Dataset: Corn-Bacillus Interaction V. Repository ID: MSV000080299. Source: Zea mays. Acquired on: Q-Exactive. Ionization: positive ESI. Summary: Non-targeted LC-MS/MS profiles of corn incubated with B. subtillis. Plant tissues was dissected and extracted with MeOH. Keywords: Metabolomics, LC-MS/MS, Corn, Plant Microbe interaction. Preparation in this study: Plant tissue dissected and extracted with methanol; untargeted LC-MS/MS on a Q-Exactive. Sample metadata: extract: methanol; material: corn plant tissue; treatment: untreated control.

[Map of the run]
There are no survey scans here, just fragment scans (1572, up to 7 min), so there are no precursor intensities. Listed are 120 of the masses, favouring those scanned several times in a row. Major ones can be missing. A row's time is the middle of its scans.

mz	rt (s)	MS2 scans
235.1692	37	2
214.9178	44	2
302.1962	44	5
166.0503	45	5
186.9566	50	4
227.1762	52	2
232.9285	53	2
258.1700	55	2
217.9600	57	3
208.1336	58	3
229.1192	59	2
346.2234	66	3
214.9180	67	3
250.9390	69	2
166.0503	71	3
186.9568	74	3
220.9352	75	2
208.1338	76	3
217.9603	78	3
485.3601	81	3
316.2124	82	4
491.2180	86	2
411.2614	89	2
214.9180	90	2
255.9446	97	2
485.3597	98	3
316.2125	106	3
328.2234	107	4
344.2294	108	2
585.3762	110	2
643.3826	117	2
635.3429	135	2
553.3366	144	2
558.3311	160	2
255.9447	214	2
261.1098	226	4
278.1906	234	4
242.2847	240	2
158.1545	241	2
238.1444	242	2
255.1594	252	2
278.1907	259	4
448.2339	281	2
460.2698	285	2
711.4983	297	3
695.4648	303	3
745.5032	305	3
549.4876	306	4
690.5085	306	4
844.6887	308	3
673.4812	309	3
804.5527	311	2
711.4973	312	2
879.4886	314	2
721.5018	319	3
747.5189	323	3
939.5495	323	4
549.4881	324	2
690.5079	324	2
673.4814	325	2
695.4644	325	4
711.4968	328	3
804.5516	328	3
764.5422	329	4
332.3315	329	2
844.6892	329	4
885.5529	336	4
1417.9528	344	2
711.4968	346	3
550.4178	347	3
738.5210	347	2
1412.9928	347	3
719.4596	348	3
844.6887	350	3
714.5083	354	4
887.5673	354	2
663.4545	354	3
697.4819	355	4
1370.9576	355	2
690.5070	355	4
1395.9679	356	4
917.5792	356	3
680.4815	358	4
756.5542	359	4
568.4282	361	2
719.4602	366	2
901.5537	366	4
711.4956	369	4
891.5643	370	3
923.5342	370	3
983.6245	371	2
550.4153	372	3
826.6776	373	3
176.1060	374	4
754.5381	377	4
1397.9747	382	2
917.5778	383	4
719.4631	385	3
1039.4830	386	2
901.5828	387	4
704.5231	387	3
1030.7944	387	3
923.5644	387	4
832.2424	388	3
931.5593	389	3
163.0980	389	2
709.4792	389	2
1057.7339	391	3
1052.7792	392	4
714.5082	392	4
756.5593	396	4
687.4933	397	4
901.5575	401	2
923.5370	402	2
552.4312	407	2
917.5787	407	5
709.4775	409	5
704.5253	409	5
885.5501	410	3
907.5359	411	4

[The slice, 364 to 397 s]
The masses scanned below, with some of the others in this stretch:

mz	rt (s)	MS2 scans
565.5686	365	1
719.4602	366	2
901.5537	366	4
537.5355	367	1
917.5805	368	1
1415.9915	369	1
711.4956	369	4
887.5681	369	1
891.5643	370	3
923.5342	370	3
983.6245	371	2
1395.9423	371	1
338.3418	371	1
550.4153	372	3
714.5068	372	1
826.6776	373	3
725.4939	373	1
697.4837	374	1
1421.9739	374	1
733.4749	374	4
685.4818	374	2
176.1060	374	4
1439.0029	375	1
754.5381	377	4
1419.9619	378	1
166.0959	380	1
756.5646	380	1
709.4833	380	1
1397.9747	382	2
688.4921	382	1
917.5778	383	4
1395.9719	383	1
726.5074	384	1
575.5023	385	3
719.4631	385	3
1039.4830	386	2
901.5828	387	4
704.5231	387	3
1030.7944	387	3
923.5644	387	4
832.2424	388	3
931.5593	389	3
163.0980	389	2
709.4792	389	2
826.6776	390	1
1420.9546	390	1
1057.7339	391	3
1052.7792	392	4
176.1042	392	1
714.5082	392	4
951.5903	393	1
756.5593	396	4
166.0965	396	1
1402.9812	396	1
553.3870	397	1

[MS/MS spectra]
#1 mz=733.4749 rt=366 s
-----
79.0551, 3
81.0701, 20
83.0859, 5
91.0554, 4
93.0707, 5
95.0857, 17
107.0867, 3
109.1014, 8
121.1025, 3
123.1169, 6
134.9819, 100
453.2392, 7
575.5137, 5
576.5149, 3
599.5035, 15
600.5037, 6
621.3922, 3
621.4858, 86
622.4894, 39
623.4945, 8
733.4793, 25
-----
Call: [M+Na]+ of C40H71O8P; a weak lead is CCCCCC=CCC=CCCCCCCCC(=O)OCC(COP(=O)(O)OC)OC(=O)CCCCCCCC=CCC=CCCCCC or something close to it. A better scan would help confirm this. Confidence 0.53.
Peaks: 733.4793: C40H71NaO8P+ (precursor); 575.5137: C39H68NaO+; 134.9819: CH5NaO4P+; 123.1169: C9H15+; 109.1014: C8H13+; 95.0857: C7H11+; 93.0707: C7H9+; 91.0554: C7H7+; 83.0859: C6H11+; 81.0701: C6H9+

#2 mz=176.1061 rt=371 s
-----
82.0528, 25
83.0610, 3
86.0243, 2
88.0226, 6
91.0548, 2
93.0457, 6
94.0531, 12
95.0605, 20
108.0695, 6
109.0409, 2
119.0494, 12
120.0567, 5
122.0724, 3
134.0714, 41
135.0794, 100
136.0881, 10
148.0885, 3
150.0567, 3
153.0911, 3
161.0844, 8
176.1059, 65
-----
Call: Ion formula probably C11H14NO+. A better scan would help confirm this.

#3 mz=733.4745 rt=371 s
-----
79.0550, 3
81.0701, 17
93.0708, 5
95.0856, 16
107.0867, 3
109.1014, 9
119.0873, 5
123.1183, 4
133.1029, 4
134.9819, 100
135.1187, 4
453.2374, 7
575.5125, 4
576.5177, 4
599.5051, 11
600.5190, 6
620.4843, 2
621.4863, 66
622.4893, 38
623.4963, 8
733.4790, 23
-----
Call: [M+Na]+ of C40H71O8P; a weak lead is CCCCCC=CCC=CCCCCCCCC(=O)OCC(COP(=O)(O)OC)OC(=O)CCCCCCCC=CCC=CCCCCC or something close to it. Confidence 0.61.
Peaks: 733.4790: C40H71NaO8P+ (precursor); 453.2374: C22H39NaO6P+; 134.9819: CH5NaO4P+; 109.1014: C8H13+; 95.0856: C7H11+; 93.0708: C7H9+; 81.0701: C6H9+

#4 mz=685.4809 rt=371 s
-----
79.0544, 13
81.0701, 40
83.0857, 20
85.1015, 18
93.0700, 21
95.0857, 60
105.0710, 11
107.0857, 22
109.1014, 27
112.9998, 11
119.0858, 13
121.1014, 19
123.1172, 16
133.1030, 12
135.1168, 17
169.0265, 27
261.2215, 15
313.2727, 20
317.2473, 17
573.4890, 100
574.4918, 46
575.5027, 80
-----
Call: [M+H]+ of C38H69O8P; a weak lead is CCC=CCC=CCC=CCCCCCCCC(=O)OC(COC(=O)CCCCCCCCCCCCCCC)COP(=O)(O)OC or something close to it. Confidence 0.53.
Peaks: 575.5027: C37H67O4+; 573.4890: C37H65O4+; 317.2473: C21H33O2+; 313.2727: C19H37O3+; 261.2215: C18H29O+; 169.0265: C4H10O5P+; 135.1168: C10H15+; 123.1172: C9H15+; 121.1014: C9H13+; 119.0858: C9H11+; 112.9998: CH6O4P+; 109.1014: C8H13+; 107.0857: C8H11+; 105.0710: C8H9+; 95.0857: C7H11+; 93.0700: C7H9+; 85.1015: C6H13+; 83.0857: C6H11+; 81.0701: C6H9+; 79.0544: C6H7+

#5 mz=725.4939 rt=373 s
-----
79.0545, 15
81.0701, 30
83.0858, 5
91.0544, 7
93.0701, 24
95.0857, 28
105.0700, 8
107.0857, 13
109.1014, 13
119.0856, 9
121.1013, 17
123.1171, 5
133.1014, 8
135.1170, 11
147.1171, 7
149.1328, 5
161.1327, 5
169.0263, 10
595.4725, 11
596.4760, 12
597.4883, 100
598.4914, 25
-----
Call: Small ions: 161.1327 C12H17+, 149.1328 C11H17+, 147.1171 C11H15+, 135.1170 C10H15+, 133.1014 C10H13+, 123.1171 C9H15+, 121.1013 C9H13+, 119.0856 C9H11+, 109.1014 C8H13+, 107.0857 C8H11+, 105.0700 C8H9+, 95.0857 C7H11+, 93.0701 C7H9+, 91.0544 C7H7+, 81.0701 C6H9+, 79.0545 C6H7+.

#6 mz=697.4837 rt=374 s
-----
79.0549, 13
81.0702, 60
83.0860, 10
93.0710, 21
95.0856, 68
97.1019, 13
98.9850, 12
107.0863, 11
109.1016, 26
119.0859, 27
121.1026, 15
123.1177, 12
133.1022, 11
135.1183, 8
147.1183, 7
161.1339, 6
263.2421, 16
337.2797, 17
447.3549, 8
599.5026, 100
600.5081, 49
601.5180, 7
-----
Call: A weak lead: PA 36:4, C39H69O8P, [M+H]+. Confidence 0.57.
Peaks: 601.5180: C39H69O4+ (HO4P lost); 599.5026: C39H67O4+ (H3PO4 lost); 133.1022: C10H13+; 123.1177: C9H15+; 119.0859: C9H11+; 109.1016: C8H13+; 107.0863: C8H11+; 98.9850: H4O4P+; 97.1019: C7H13+; 95.0856: C7H11+; 93.0710: C7H9+; 83.0860: C6H11+; 81.0702: C6H9+; 79.0549: C6H7+

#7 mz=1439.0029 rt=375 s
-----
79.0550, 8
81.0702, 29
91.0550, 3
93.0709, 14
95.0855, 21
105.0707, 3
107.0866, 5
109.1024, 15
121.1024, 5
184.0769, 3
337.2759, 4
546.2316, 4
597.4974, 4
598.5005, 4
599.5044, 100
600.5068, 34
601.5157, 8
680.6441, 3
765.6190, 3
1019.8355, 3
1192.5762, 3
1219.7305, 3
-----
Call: Small ions: 121.1024 C9H13+, 109.1024 C8H13+, 107.0866 C8H11+, 95.0855 C7H11+, 93.0709 C7H9+, 81.0702 C6H9+, 79.0550 C6H7+.

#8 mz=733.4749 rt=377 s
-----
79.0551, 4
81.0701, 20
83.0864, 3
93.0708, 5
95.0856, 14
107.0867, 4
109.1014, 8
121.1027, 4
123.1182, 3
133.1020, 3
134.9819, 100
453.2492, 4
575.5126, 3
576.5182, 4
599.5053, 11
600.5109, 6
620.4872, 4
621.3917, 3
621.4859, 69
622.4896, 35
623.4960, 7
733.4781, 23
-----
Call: [M+Na]+ of C40H71O8P; a weak lead is CCCCCC=CCC=CCCCCCCCC(=O)OCC(COP(=O)(O)OC)OC(=O)CCCCCCCC=CCC=CCCCCC or something close to it. A better scan would help confirm this. Confidence 0.51.
Peaks: 733.4781: C40H71NaO8P+ (precursor); 134.9819: CH5NaO4P+; 109.1014: C8H13+; 95.0856: C7H11+; 93.0708: C7H9+; 81.0701: C6H9+; 79.0551: C6H7+

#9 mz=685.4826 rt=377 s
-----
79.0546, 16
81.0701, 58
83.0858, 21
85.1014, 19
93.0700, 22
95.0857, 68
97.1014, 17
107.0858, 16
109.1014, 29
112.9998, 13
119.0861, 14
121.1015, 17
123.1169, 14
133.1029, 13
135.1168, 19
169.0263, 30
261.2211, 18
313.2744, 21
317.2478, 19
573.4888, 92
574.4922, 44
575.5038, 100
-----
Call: [M+H]+ of C38H69O8P; a weak lead is CCC=CCC=CCC=CCCCCCCCC(=O)OC(COC(=O)CCCCCCCCCCCCCCC)COP(=O)(O)OC or something close to it. Confidence 0.53.
Peaks: 575.5038: C37H67O4+; 573.4888: C37H65O4+; 317.2478: C21H33O2+; 313.2744: C19H37O3+; 261.2211: C18H29O+; 169.0263: C4H10O5P+; 135.1168: C10H15+; 123.1169: C9H15+; 121.1015: C9H13+; 119.0861: C9H11+; 112.9998: CH6O4P+; 109.1014: C8H13+; 107.0858: C8H11+; 97.1014: C7H13+; 95.0857: C7H11+; 93.0700: C7H9+; 85.1014: C6H13+; 83.0858: C6H11+; 81.0701: C6H9+; 79.0546: C6H7+

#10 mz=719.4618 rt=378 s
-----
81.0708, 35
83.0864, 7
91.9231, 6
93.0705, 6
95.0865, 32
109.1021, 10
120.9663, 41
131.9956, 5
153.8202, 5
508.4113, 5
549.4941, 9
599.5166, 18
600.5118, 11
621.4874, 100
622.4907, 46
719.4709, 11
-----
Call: Ion formula probably C39H69NaO8P+. Confidence 0.55.
Peaks: 719.4709: C39H69NaO8P+ (precursor); 621.4874: C39H66NaO4+ (H3PO4 lost); 109.1021: C8H13+; 95.0865: C7H11+; 93.0705: C7H9+; 83.0864: C6H11+; 81.0708: C6H9+

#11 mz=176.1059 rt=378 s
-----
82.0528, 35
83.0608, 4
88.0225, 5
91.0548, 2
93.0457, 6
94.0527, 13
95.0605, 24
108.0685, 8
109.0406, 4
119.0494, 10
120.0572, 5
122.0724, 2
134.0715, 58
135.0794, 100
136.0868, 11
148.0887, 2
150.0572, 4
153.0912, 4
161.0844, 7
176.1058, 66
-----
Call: Small ions: 136.0868 C7H10N3+.

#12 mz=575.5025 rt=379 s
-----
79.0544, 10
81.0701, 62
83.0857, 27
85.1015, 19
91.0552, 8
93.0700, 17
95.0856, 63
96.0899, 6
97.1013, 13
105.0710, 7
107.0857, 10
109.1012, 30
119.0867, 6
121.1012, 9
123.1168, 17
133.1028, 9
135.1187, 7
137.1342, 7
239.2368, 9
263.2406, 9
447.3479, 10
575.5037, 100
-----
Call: Candidate ion formulas, none certain: C37H67O4+, score 0.50. Small ions: 123.1168 C9H15+, 121.1012 C9H13+, 119.0867 C9H11+, 109.1012 C8H13+, 107.0857 C8H11+, 105.0710 C8H9+, 97.1013 C7H13+, 95.0856 C7H11+, 93.0700 C7H9+, 91.0552 C7H7+, 85.1015 C6H13+, 83.0857 C6H11+, 81.0701 C6H9+, 79.0544 C6H7+.

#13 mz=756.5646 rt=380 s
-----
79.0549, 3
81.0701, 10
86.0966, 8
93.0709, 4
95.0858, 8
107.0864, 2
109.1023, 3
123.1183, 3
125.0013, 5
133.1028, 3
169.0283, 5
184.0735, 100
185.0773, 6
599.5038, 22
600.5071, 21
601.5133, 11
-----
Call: Small ions: 95.0858 C7H11+, 86.0966 C5H12N+, 81.0701 C6H9+.

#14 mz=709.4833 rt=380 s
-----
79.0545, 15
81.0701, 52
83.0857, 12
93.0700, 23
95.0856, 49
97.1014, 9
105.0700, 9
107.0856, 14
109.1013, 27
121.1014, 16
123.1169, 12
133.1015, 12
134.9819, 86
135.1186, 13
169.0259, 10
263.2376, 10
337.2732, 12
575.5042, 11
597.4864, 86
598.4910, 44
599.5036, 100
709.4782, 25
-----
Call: Ion C38H71NaO8P+, likely [M+Na]+ of C38H71O8P; structure open. Confidence 0.94. Class: Glycerophospholipids.
Peaks: 709.4782: C38H71NaO8P+ (precursor); 599.5036: C37H68NaO4+; 598.4910: C37H67NaO4+•; 263.2376: C18H31O+; 134.9819: CH5NaO4P+; 133.1015: C10H13+; 123.1169: C9H15+; 121.1014: C9H13+; 109.1013: C8H13+; 107.0856: C8H11+; 105.0700: C8H9+; 97.1014: C7H13+; 95.0856: C7H11+; 93.0700: C7H9+; 83.0857: C6H11+; 81.0701: C6H9+; 79.0545: C6H7+

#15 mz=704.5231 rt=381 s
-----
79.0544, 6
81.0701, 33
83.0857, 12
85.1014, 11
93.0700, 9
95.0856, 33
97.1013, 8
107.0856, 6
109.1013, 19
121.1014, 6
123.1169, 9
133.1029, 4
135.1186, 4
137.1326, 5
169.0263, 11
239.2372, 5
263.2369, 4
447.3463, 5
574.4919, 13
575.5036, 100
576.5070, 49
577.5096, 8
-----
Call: Ion C38H75NO8P+, likely [M+NH4]+ of C38H71O8P; structure open. Confidence 0.97. Class: Glycerophospholipids.
Peaks: 575.5036: C37H67O4+; 239.2372: C16H31O+; 169.0263: C4H10O5P+; 137.1326: C10H17+; 123.1169: C9H15+; 121.1014: C9H13+; 109.1013: C8H13+; 107.0856: C8H11+; 97.1013: C7H13+; 95.0856: C7H11+; 93.0700: C7H9+; 85.1014: C6H13+; 83.0857: C6H11+; 81.0701: C6H9+; 79.0544: C6H7+

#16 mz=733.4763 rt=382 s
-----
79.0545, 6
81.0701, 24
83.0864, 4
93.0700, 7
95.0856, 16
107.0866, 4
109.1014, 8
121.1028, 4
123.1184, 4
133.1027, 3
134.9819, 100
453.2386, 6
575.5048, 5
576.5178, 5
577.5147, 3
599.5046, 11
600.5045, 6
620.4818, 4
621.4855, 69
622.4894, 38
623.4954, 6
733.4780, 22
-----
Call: [M+Na]+ of C40H71O8P; a weak lead is CCCCCC=CCC=CCCCCCCCC(=O)OCC(COP(=O)(O)OC)OC(=O)CCCCCCCC=CCC=CCCCCC or something close to it. A better scan would help confirm this. Confidence 0.56.
Peaks: 733.4780: C40H71NaO8P+ (precursor); 134.9819: CH5NaO4P+; 109.1014: C8H13+; 95.0856: C7H11+; 93.0700: C7H9+; 83.0864: C6H11+; 81.0701: C6H9+; 79.0545: C6H7+

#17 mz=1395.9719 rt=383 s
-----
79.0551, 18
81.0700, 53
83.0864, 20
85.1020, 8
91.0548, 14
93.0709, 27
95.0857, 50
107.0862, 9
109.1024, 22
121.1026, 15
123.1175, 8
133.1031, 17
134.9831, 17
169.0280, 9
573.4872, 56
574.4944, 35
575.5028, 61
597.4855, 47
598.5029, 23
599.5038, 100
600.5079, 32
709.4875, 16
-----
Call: Appears at about the same time as scan 14, and the two masses fit one molecule, C38H71O8P, as [M+Na]+ there and [2M+Na]+ here. The ion is then C76H142NaO16P2+.

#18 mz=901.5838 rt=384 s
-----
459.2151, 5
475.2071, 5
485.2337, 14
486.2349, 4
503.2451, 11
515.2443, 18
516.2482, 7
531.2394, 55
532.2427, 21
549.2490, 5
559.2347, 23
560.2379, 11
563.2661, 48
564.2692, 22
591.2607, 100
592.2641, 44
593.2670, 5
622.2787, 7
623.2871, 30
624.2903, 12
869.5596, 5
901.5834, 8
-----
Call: Ion C56H77N4O6+, likely [M+H]+ of C56H76N4O6; structure open. Confidence 0.74.
Chance of each structure for C56H76N4O6 [M+H]+: 0.19 C=CC1=C(C)C2=NC1=CC1=NC(=CC3=C(C)C4=C(O)C(OC)(C(=O)OC)C(=C5NC(=C2)C(C)C5CCC(=O)OCC=C(C)CCCC(C)CCCC(C)CCCC(C)C)C4=N3)C(CC)=C1C; 0.81 other
Peaks: 901.5834: C56H77N4O6+ (precursor); 869.5596: C55H73N4O5+ (CH4O lost); 623.2871: C36H39N4O6+; 591.2607: C35H35N4O5+; 563.2661: C34H35N4O4+; 559.2347: C34H31N4O4+; 549.2490: C33H33N4O4+; 531.2394: C33H31N4O3+; 475.2071: C36H27O+; 459.2151: C29H31O5+

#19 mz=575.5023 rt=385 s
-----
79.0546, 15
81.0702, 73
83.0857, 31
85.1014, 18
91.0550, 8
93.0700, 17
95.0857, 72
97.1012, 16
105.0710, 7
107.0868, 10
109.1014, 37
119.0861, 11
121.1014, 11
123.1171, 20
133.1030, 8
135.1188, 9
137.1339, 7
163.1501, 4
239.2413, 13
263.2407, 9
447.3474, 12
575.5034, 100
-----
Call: Candidate ion formulas, none certain: C37H67O4+, score 0.27. Small ions: 123.1171 C9H15+, 121.1014 C9H13+, 119.0861 C9H11+, 109.1014 C8H13+, 105.0710 C8H9+, 97.1012 C7H13+, 95.0857 C7H11+, 93.0700 C7H9+, 91.0550 C7H7+, 85.1014 C6H13+, 83.0857 C6H11+, 81.0702 C6H9+, 79.0546 C6H7+.

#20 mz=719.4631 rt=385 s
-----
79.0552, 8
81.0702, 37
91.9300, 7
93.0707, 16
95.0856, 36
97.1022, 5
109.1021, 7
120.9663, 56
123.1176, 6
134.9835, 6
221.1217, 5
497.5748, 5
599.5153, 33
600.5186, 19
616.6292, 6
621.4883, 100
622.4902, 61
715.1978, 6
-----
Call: Ion formula probably C39H69NaO8P+. Confidence 0.55.
Peaks: 622.4902: C39H67NaO4+•; 621.4883: C39H66NaO4+ (H3PO4 lost); 134.9835: C3H4O4P+; 123.1176: C9H15+; 109.1021: C8H13+; 97.1022: C7H13+; 95.0856: C7H11+; 93.0707: C7H9+; 81.0702: C6H9+; 79.0552: C6H7+

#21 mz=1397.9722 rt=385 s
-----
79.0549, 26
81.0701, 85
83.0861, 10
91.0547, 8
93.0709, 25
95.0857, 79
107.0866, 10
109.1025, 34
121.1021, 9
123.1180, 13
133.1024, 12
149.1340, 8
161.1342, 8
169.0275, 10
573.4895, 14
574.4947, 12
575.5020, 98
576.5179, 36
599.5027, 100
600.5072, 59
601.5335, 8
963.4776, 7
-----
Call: Small ions: 133.1024 C10H13+, 123.1180 C9H15+, 121.1021 C9H13+, 107.0866 C8H11+, 95.0857 C7H11+, 93.0709 C7H9+, 91.0547 C7H7+, 83.0861 C6H11+, 81.0701 C6H9+, 79.0549 C6H7+.

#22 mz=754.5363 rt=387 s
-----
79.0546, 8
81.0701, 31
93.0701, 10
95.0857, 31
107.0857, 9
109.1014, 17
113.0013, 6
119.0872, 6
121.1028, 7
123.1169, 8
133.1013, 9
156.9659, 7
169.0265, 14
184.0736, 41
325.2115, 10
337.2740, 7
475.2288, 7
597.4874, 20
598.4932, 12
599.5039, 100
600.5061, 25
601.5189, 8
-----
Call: Ion C42H77NO8P+, likely [M+H]+ of C42H76NO8P; structure open. Confidence 0.91. Class: Glycerophospholipids.
Peaks: 601.5189: C39H69O4+; 599.5039: C39H67O4+; 598.4932: C35H69NO4P+; 337.2740: C21H37O3+; 184.0736: C5H15NO4P+; 169.0265: C4H10O5P+; 133.1013: C10H13+; 123.1169: C9H15+; 109.1014: C8H13+; 107.0857: C8H11+; 95.0857: C7H11+; 93.0701: C7H9+; 81.0701: C6H9+; 79.0546: C6H7+

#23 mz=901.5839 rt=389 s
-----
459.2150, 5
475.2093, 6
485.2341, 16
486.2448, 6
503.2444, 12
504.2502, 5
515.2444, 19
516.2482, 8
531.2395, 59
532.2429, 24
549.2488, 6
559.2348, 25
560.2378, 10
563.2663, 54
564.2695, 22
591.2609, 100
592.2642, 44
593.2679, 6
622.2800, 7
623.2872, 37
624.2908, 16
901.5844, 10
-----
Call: Ion C56H77N4O6+, likely [M+H]+ of C56H76N4O6; structure open. Confidence 0.74.
Chance of each structure for C56H76N4O6 [M+H]+: 0.19 C=CC1=C(C)C2=NC1=CC1=NC(=CC3=C(C)C4=C(O)C(OC)(C(=O)OC)C(=C5NC(=C2)C(C)C5CCC(=O)OCC=C(C)CCCC(C)CCCC(C)CCCC(C)C)C4=N3)C(CC)=C1C; 0.81 other
Peaks: 901.5844: C56H77N4O6+ (precursor); 623.2872: C36H39N4O6+; 591.2609: C35H35N4O5+; 563.2663: C34H35N4O4+; 559.2348: C34H31N4O4+; 549.2488: C33H33N4O4+; 531.2395: C33H31N4O3+; 486.2448: C34H32NO2+; 459.2150: C29H31O5+

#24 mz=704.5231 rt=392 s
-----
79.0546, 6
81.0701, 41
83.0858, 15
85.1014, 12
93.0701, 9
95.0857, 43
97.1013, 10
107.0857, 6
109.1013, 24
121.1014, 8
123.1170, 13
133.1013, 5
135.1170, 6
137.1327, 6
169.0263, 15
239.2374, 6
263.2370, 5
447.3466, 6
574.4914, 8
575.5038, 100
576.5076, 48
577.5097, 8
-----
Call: Ion C38H75NO8P+, likely [M+NH4]+ of C38H71O8P; structure open. Confidence 0.97. Class: Glycerophospholipids.
Peaks: 575.5038: C37H67O4+; 263.2370: C18H31O+; 239.2374: C16H31O+; 169.0263: C4H10O5P+; 137.1327: C10H17+; 135.1170: C10H15+; 133.1013: C10H13+; 123.1170: C9H15+; 121.1014: C9H13+; 109.1013: C8H13+; 107.0857: C8H11+; 97.1013: C7H13+; 95.0857: C7H11+; 93.0701: C7H9+; 85.1014: C6H13+; 83.0858: C6H11+; 81.0701: C6H9+; 79.0546: C6H7+

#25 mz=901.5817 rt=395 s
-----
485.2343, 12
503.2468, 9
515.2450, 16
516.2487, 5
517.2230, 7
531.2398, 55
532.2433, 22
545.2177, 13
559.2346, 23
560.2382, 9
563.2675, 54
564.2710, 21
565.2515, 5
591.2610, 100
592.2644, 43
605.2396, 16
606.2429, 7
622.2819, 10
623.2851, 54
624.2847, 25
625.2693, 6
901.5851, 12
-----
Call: Ion C56H77N4O6+, likely [M+H]+ of C56H76N4O6; structure open. Confidence 0.73.
Chance of each structure for C56H76N4O6 [M+H]+: 0.19 C=CC1=C(C)C2=NC1=CC1=NC(=CC3=C(C)C4=C(O)C(OC)(C(=O)OC)C(=C5NC(=C2)C(C)C5CCC(=O)OCC=C(C)CCCC(C)CCCC(C)CCCC(C)C)C4=N3)C(CC)=C1C; 0.81 other
Peaks: 901.5851: C56H77N4O6+ (precursor); 623.2851: C36H39N4O6+; 605.2396: C35H33N4O6+; 591.2610: C35H35N4O5+; 563.2675: C34H35N4O4+; 559.2346: C34H31N4O4+; 545.2177: C33H29N4O4+; 531.2398: C33H31N4O3+; 517.2230: C32H29N4O3+

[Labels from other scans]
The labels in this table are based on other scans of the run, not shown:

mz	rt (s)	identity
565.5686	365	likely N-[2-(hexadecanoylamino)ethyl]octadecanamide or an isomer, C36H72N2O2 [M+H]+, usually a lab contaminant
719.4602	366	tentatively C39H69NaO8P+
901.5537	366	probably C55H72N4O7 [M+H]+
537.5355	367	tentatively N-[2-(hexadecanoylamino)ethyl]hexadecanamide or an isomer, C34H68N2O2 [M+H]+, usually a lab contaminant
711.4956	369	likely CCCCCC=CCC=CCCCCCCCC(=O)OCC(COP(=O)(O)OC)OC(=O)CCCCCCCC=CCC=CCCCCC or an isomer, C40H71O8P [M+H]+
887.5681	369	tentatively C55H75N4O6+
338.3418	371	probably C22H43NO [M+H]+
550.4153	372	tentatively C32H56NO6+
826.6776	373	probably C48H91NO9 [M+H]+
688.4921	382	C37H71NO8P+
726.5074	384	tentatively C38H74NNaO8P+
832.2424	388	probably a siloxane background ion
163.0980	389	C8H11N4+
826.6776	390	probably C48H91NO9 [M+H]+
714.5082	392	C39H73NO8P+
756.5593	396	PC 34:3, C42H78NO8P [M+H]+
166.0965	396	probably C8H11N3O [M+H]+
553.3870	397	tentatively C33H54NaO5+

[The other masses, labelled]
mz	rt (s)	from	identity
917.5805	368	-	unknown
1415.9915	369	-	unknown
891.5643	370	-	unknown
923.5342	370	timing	probably [M+Na]+ of the molecule that gives 901.5537 (C55H72N4O7)
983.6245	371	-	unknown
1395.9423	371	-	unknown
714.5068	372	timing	probably [M+NH4]+ of the molecule that gives 697.4837 (tentatively PA 36:4)
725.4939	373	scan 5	unknown
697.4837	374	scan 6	tentatively PA 36:4, C39H69O8P [M+H]+
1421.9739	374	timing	probably [2M+H]+ of the molecule that gives 711.4956 (C40H71O8P)
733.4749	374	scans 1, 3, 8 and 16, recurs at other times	tentatively CCCCCC=CCC=CCCCCCCCC(=O)OCC(COP(=O)(O)OC)OC(=O)CCCCCCCC=CCC=CCCCCC or an isomer, C40H71O8P [M+Na]+ (perhaps background, or a peak's tail)
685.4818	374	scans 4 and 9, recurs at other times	tentatively CCC=CCC=CCC=CCCCCCCCC(=O)OC(COC(=O)CCCCCCCCCCCCCCC)COP(=O)(O)OC or an isomer, C38H69O8P [M+H]+ (perhaps background, or a peak's tail)
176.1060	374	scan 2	tentatively C11H14NO+
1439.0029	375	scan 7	unknown
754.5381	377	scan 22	probably C42H76NO8P [M+H]+
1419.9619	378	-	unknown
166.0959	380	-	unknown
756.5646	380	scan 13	unknown
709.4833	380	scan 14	probably C38H71O8P [M+Na]+
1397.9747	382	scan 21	unknown
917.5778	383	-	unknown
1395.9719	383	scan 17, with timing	probably [2M+Na]+ of the molecule that gives 704.5231 (C38H71O8P)
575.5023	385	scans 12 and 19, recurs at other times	unknown (perhaps background, or a peak's tail)
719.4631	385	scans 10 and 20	tentatively C39H69NaO8P+
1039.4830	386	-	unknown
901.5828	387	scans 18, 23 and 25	probably C56H76N4O6 [M+H]+
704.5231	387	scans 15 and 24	probably C38H71O8P [M+NH4]+
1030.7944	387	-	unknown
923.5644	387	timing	probably [M+Na]+ of the molecule that gives 901.5828 (C56H76N4O6)
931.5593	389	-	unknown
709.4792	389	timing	probably [M+Na]+ of the molecule that gives 704.5231 (C38H71O8P)
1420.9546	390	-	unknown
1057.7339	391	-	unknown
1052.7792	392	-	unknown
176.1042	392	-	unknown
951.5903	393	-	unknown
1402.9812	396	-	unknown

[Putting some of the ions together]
- At 366 s, 2 masses probably come from one molecule, C55H72N4O7: 901.5537 [M+H]+ and 923.5342 [M+Na]+.
- At 369 s, 2 masses probably come from one molecule, likely CCCCCC=CCC=CCCCCCCCC(=O)OCC(COP(=O)(O)OC)OC(=O)CCCCCCCC=CCC=CCCCCC or an isomer (C40H71O8P): 711.4956 [M+H]+ and 1421.9739 [2M+H]+.
- At 374 s, 2 masses probably come from one molecule, tentatively PA 36:4 (C39H69O8P): 697.4837 [M+H]+ and 714.5068 [M+NH4]+.
- At 387 s, 2 masses probably come from one molecule, C56H76N4O6: 901.5828 [M+H]+ and 923.5644 [M+Na]+.
- At 387 s, 3 masses probably come from one molecule, C38H71O8P: 704.5231 [M+NH4]+, 709.4792 [M+Na]+ and 1395.9719 [2M+Na]+.